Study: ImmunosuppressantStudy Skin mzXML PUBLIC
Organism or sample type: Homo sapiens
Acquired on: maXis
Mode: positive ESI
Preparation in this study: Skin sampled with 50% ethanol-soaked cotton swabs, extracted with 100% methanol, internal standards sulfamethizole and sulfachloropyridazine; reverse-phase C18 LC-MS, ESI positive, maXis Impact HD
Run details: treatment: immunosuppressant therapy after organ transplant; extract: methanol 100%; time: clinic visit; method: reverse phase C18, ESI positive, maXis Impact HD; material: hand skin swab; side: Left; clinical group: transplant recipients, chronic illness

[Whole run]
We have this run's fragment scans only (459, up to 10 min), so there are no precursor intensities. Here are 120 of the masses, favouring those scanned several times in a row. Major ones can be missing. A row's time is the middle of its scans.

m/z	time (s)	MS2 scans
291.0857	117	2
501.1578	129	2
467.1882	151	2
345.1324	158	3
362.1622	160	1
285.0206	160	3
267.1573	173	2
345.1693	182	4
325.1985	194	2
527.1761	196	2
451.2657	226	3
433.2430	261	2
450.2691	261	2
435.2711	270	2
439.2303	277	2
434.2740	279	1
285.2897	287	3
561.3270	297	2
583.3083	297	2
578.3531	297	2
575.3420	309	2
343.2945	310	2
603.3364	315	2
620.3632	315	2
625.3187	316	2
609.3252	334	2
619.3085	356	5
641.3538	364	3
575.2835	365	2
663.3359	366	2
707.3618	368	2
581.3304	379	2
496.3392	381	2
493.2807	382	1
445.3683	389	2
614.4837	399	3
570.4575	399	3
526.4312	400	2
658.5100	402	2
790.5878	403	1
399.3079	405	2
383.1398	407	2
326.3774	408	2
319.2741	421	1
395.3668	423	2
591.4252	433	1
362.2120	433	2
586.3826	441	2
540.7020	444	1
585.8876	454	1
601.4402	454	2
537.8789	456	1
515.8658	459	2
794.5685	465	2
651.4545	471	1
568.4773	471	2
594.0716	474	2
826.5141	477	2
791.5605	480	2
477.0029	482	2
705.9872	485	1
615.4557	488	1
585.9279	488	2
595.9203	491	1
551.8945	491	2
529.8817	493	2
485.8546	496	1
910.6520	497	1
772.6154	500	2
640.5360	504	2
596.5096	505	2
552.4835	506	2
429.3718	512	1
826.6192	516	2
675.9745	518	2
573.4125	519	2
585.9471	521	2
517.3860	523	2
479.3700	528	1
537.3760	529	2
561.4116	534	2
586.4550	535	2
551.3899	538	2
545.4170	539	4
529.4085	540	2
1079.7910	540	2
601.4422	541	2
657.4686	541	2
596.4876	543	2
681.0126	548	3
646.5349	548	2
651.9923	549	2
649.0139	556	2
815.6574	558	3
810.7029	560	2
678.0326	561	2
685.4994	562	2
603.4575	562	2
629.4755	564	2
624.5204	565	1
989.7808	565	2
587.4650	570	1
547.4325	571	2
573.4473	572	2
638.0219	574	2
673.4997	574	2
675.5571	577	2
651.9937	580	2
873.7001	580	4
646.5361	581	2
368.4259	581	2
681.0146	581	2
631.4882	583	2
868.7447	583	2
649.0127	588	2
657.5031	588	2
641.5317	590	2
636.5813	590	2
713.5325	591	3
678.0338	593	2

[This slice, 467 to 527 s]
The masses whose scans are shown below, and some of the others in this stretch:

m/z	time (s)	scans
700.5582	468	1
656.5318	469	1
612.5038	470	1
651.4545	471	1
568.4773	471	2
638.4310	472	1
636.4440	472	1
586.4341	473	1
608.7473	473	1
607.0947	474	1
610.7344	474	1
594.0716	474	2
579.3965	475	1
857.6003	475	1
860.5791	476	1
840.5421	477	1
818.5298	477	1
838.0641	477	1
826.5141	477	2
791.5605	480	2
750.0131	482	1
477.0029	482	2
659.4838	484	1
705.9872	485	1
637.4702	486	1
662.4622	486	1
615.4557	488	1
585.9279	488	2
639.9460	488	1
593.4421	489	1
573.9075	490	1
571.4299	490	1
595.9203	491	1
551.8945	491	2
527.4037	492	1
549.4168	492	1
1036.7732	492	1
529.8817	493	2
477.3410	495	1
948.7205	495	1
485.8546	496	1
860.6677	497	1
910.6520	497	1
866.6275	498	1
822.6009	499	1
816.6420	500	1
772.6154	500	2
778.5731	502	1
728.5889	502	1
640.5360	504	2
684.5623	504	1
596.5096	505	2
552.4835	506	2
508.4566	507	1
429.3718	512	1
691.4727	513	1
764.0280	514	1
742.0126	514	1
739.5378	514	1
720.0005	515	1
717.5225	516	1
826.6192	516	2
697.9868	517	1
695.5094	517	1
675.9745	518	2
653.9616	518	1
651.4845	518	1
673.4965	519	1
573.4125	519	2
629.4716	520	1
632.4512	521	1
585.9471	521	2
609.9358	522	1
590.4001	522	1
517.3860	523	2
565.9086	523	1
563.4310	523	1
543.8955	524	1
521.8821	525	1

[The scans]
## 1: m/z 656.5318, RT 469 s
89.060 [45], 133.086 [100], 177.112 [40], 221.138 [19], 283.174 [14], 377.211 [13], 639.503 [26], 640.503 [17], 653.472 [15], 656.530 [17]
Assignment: Tentatively CCCCCCCCCCCCCCCCOCCOCCOCCOCCOCCOCCOCCOCCOCCO or a related isomer (C34H70O10, [M+NH4]+).
Assigned peaks: 283.174 = C12H27O7+; 639.503 = C34H71O10+ (loss of NH3); 640.503 = C33H70NO10+ (loss of CH4); 656.530 = C34H74NO10+ (precursor)
Candidates for C34H70O10 [M+NH4]+, with the chance of each: 0.43 CCCCCCCCCCCCCCCCOCCOCCOCCOCCOCCOCCOCCOCCOCCO; 0.57 other

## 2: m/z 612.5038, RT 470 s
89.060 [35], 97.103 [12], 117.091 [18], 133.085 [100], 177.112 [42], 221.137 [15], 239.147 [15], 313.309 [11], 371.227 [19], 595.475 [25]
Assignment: Likely formula C32H66O9 ([M+NH4]+, ion C32H70NO9+).
Assigned peaks: 117.091 = C6H13O2+; 313.309 = C20H41O2+; 371.227 = C16H35O9+; 595.475 = C32H67O9+ (loss of NH3)
Candidates for C32H66O9 [M+NH4]+, with the chance of each: 0.48 CCCCCCCCCCCCCCCCOCCOCCOCCOCCOCCOCCOCCOCCO; 0.52 other

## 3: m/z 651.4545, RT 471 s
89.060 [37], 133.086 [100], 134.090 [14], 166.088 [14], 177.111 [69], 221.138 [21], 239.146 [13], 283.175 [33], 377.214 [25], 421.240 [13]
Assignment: By mass alone: 89.060 C4H9O2+. No formula scored well. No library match.

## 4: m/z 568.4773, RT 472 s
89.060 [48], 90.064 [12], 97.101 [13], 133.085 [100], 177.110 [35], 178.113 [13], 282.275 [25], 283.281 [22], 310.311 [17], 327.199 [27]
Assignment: Ion formula C30H66NO8+; adduct and structure open. A better scan would help confirm this.

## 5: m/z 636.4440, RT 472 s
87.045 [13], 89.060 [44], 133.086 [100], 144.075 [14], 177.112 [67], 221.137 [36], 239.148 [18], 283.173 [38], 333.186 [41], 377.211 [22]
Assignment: By mass alone: 89.060 C4H9O2+, 87.045 C4H7O2+. No formula scored well. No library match.

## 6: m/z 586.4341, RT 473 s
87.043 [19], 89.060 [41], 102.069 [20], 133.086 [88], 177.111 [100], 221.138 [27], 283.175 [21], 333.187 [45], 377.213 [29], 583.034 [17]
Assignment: By mass alone: 89.060 C4H9O2+, 87.043 C4H7O2+. No formula scored well. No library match.

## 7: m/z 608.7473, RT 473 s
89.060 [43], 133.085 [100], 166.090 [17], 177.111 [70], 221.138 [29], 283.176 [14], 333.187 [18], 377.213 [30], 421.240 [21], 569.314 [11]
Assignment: By mass alone: 89.060 C4H9O2+. No formula scored well. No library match.

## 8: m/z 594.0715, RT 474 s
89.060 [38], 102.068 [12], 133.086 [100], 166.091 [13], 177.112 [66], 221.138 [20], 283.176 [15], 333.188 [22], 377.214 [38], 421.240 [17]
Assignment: By mass alone: 89.060 C4H9O2+. No formula scored well. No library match.

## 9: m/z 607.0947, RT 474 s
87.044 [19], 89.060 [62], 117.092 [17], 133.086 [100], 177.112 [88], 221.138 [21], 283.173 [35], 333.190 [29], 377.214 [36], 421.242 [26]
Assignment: By mass alone: 117.092 C6H13O2+, 89.060 C4H9O2+, 87.044 C4H7O2+. No formula scored well. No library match.

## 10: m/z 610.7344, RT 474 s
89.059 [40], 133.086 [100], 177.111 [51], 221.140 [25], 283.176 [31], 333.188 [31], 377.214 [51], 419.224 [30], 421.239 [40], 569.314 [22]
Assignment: By mass alone: 89.059 C4H9O2+. No formula scored well. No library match.

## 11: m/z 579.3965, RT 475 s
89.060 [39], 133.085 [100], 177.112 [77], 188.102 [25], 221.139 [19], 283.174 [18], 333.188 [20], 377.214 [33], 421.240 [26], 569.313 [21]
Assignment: By mass alone: 89.060 C4H9O2+. No formula scored well. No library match.

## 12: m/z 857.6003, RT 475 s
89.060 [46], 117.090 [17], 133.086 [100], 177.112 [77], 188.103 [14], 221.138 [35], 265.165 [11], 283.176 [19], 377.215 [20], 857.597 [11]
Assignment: By mass alone: 89.060 C4H9O2+. No formula scored well. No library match.

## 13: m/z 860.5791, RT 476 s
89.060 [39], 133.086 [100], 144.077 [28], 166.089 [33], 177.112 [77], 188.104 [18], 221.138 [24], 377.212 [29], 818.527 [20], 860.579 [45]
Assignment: By mass alone: 89.060 C4H9O2+. No formula scored well. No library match.

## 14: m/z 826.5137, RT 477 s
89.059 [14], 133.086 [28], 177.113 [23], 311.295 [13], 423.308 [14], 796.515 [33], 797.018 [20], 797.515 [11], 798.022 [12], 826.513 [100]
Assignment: No formula scored well. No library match.

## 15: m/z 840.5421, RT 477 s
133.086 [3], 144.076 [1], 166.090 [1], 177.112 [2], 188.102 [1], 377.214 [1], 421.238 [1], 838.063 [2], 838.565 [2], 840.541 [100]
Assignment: By mass alone: 144.076 C5H10N3O2+. No formula scored well. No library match.

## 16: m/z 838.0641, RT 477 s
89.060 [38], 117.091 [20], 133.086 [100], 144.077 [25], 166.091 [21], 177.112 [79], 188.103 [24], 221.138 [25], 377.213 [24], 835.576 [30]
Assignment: By mass alone: 89.060 C4H9O2+. No formula scored well. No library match.

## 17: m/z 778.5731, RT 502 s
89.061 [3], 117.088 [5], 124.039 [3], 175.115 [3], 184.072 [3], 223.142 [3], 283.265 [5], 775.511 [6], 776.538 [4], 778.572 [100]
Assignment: Level 4: C45H81NO7P+.
Assigned peaks: 124.039 = C6H6NO2+; 283.265 = C18H35O2+; 778.572 = C45H81NO7P+ (precursor)

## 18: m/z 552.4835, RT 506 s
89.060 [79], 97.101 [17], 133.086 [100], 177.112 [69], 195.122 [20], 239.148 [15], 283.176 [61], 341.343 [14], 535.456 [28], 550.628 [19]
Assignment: Tentatively CCCCCCCCCCCCCCCCCCOCCOCCOCCOCCOCCOCCO or a related isomer (C30H62O7, [M+NH4]+).
Assigned peaks: 97.101 = C7H13+; 195.122 = C8H19O5+; 239.148 = C10H23O6+; 283.176 = C12H27O7+; 535.456 = C30H63O7+ (loss of NH3)
Candidates for C30H62O7 [M+NH4]+, with the chance of each: 0.38 CCCCCCCCCCCCCCCCCCOCCOCCOCCOCCOCCOCCO; 0.62 other

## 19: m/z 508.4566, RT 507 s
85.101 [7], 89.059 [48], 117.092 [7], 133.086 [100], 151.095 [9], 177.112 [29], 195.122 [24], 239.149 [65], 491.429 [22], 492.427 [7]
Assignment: Likely formula C28H58O6 ([M+NH4]+, ion C28H62NO6+). Class: Organooxygen compounds.
Assigned peaks: 85.101 = C6H13+; 117.092 = C6H13O2+; 195.122 = C8H19O5+; 239.149 = C10H23O6+; 491.429 = C28H59O6+ (loss of NH3); 492.427 = C27H58NO6+ (loss of CH4)
Candidates for C28H58O6 [M+NH4]+, with the chance of each: 0.44 2-[2-[2-[2-(2-octadecoxyethoxy)ethoxy]ethoxy]ethoxy]ethanol, CCCCCCCCCCCCCCCCCCOCCOCCOCCOCCOCCO; 0.56 other

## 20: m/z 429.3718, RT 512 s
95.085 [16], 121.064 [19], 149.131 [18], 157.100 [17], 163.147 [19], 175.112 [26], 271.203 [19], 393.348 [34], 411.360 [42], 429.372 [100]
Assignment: Ion formula C29H49O2+; adduct and structure open. A better scan would help confirm this.

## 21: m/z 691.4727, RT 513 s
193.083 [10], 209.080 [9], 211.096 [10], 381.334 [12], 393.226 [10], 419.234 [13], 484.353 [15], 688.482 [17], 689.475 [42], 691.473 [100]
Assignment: No formula scored well. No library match.

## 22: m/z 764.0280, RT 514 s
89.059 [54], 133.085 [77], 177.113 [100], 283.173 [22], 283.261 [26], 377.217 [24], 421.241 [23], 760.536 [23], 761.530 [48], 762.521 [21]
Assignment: By mass alone: 89.059 C4H9O2+. No formula scored well. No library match.

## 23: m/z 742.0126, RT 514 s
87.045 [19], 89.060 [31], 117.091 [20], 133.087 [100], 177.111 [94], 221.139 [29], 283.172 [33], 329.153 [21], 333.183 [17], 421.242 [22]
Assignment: By mass alone: 89.060 C4H9O2+, 87.045 C4H7O2+. No formula scored well. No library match.

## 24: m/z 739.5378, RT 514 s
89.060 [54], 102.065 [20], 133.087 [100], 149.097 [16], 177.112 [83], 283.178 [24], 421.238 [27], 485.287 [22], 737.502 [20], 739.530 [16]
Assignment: By mass alone: 89.060 C4H9O2+. No formula scored well. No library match.

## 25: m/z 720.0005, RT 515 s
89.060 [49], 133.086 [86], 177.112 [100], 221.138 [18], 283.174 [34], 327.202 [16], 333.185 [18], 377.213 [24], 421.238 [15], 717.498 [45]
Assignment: By mass alone: 89.060 C4H9O2+. No formula scored well. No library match.

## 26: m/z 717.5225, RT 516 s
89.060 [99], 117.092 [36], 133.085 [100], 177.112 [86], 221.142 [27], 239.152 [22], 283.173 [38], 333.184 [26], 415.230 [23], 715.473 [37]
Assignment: By mass alone: 117.092 C6H13O2+, 89.060 C4H9O2+. No formula scored well. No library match.

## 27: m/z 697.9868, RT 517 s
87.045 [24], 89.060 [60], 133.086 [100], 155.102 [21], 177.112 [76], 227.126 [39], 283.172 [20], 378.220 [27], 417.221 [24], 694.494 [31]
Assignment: By mass alone: 89.060 C4H9O2+, 87.045 C4H7O2+. No formula scored well. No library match.

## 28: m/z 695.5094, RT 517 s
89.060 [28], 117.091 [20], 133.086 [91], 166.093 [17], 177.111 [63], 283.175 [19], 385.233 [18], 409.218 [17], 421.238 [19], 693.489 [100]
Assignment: Tentative composition C40H71O9+.

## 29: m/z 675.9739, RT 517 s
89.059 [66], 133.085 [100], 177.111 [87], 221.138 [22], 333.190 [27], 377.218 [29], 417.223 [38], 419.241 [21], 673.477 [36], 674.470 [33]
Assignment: By mass alone: 89.059 C4H9O2+. No formula scored well. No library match.

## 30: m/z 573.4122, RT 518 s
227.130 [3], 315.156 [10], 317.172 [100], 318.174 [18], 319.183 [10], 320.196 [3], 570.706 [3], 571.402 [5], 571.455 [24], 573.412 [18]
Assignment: Tentative composition C33H58NaO6+. Another ion of the same compound would help confirm this.
Assigned peaks: 315.156 = C17H24NaO4+; 317.172 = C17H26NaO4+; 573.412 = C33H58NaO6+ (precursor)

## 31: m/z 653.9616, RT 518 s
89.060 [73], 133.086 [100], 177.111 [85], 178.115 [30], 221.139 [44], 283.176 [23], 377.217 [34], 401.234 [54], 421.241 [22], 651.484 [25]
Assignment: By mass alone: 89.060 C4H9O2+. No formula scored well. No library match.

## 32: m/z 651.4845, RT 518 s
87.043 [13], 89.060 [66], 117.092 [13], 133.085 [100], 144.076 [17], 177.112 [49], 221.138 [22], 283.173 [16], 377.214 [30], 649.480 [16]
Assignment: By mass alone: 117.092 C6H13O2+, 89.060 C4H9O2+, 87.043 C4H7O2+. No formula scored well. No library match.

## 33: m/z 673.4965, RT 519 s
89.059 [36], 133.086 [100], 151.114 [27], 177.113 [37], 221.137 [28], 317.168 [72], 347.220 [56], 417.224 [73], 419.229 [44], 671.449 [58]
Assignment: No formula scored well. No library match.

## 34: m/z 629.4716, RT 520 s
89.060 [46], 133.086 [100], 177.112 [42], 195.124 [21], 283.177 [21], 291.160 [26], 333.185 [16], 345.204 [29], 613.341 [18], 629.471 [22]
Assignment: By mass alone: 89.060 C4H9O2+. No formula scored well. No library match.

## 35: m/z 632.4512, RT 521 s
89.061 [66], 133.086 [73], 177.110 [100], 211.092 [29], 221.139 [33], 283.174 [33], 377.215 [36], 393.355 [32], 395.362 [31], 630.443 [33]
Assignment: By mass alone: 89.061 C4H9O2+. No formula scored well. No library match.

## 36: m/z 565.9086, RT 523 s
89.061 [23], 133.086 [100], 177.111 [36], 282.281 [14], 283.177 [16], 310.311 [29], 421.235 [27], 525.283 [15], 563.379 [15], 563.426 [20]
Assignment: No formula scored well. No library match.

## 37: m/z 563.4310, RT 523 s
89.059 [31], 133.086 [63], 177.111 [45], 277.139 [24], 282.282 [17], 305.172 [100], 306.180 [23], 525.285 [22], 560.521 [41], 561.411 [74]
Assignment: Tentative composition C34H59O6+. A better scan would help confirm this.

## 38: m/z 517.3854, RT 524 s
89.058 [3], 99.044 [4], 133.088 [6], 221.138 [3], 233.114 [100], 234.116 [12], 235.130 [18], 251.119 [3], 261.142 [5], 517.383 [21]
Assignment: Likely formula C30H54O5 ([M+Na]+, ion C30H54NaO5+).
Assigned peaks: 233.114 = C12H18NaO3+; 235.130 = C12H20NaO3+; 517.383 = C30H54NaO5+ (precursor)

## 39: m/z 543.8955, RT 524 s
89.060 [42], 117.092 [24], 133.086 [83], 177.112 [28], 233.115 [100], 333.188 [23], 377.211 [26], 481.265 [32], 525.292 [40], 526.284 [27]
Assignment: By mass alone: 117.092 C6H13O2+, 89.060 C4H9O2+. No formula scored well. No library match.

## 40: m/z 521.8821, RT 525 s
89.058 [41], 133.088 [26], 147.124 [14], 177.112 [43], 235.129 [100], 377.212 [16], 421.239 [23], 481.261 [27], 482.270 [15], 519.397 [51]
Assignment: By mass alone: 147.124 C5H15N4O+. No formula scored well. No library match.

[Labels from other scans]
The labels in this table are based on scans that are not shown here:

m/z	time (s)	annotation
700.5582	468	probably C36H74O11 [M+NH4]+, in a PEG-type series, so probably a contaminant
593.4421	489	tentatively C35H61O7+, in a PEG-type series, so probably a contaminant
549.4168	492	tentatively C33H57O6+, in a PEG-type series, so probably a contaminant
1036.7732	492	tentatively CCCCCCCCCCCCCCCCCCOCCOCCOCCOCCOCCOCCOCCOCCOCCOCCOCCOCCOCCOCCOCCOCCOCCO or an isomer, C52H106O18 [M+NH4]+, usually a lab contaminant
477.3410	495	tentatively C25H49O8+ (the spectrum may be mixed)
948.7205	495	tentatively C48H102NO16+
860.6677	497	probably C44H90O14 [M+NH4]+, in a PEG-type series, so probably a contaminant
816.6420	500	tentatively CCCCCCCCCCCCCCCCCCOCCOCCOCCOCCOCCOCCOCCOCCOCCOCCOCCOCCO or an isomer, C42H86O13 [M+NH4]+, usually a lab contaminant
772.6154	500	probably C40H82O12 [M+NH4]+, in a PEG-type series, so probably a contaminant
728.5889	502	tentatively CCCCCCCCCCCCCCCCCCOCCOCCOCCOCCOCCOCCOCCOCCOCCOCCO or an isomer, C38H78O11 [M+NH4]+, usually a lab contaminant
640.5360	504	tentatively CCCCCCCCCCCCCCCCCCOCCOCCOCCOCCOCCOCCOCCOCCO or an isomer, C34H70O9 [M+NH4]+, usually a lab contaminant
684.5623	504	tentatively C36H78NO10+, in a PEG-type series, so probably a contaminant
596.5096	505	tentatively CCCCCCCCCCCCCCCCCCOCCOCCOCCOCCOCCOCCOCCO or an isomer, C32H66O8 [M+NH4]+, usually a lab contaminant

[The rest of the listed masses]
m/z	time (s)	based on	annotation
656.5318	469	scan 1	tentatively CCCCCCCCCCCCCCCCOCCOCCOCCOCCOCCOCCOCCOCCOCCO or an isomer, C34H70O10 [M+NH4]+, usually a lab contaminant
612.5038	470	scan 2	probably C32H66O9 [M+NH4]+, in a PEG-type series, so probably a contaminant
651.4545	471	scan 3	unknown
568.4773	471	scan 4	probably C30H66NO8+, in a PEG-type series, so probably a contaminant
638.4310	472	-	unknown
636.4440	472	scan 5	unknown
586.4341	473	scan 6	unknown
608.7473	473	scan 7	unknown
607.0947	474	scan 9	unknown
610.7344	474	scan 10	unknown
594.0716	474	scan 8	unknown
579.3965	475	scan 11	unknown
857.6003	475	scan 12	unknown
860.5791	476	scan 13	unknown
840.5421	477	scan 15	unknown
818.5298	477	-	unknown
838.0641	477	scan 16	unknown
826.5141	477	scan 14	unknown
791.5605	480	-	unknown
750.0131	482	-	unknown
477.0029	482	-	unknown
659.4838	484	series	likely a PEG-type polymer or detergent, in a series 44.026 Da apart in neutral mass
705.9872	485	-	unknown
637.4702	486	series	likely a PEG-type polymer or detergent, in a series 44.026 Da apart in neutral mass
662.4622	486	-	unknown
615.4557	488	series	likely a PEG-type polymer or detergent, in a series 44.026 Da apart in neutral mass
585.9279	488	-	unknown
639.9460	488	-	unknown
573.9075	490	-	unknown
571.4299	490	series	likely a PEG-type polymer or detergent, in a series 44.026 Da apart in neutral mass
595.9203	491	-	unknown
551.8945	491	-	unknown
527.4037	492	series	likely a PEG-type polymer or detergent, in a series 44.026 Da apart in neutral mass
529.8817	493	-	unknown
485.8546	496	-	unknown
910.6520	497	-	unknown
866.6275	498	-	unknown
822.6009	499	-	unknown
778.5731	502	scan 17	C45H81NO7P+
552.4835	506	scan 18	tentatively CCCCCCCCCCCCCCCCCCOCCOCCOCCOCCOCCOCCO or an isomer, C30H62O7 [M+NH4]+, usually a lab contaminant
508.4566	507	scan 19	probably C28H58O6 [M+NH4]+, in a PEG-type series, so probably a contaminant
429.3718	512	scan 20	probably C29H49O2+
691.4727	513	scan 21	unknown
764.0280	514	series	likely a PEG-type polymer or detergent, in a series 44.026 Da apart in neutral mass
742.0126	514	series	likely a PEG-type polymer or detergent, in a series 44.026 Da apart in neutral mass
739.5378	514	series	likely a PEG-type polymer or detergent, in a series 44.026 Da apart in neutral mass
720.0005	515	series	likely a PEG-type polymer or detergent, in a series 44.026 Da apart in neutral mass
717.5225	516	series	likely a PEG-type polymer or detergent, in a series 44.026 Da apart in neutral mass
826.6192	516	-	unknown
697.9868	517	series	likely a PEG-type polymer or detergent, in a series 44.026 Da apart in neutral mass
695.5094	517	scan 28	tentatively C40H71O9+, in a PEG-type series, so probably a contaminant
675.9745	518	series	likely a PEG-type polymer or detergent, in a series 44.026 Da apart in neutral mass
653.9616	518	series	likely a PEG-type polymer or detergent, in a series 44.026 Da apart in neutral mass
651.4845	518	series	likely a PEG-type polymer or detergent, in a series 44.026 Da apart in neutral mass
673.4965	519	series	likely a PEG-type polymer or detergent, in a series 44.026 Da apart in neutral mass
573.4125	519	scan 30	tentatively C33H58NaO6+
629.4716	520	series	likely a PEG-type polymer or detergent, in a series 44.026 Da apart in neutral mass
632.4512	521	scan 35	unknown
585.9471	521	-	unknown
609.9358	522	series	likely a PEG-type polymer or detergent, in a series 44.026 Da apart in neutral mass
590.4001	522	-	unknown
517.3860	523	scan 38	probably C30H54O5 [M+Na]+
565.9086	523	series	likely a PEG-type polymer or detergent, in a series 44.026 Da apart in neutral mass
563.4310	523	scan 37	tentatively C34H59O6+
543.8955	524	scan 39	unknown
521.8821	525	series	likely a PEG-type polymer or detergent, in a series 44.026 Da apart in neutral mass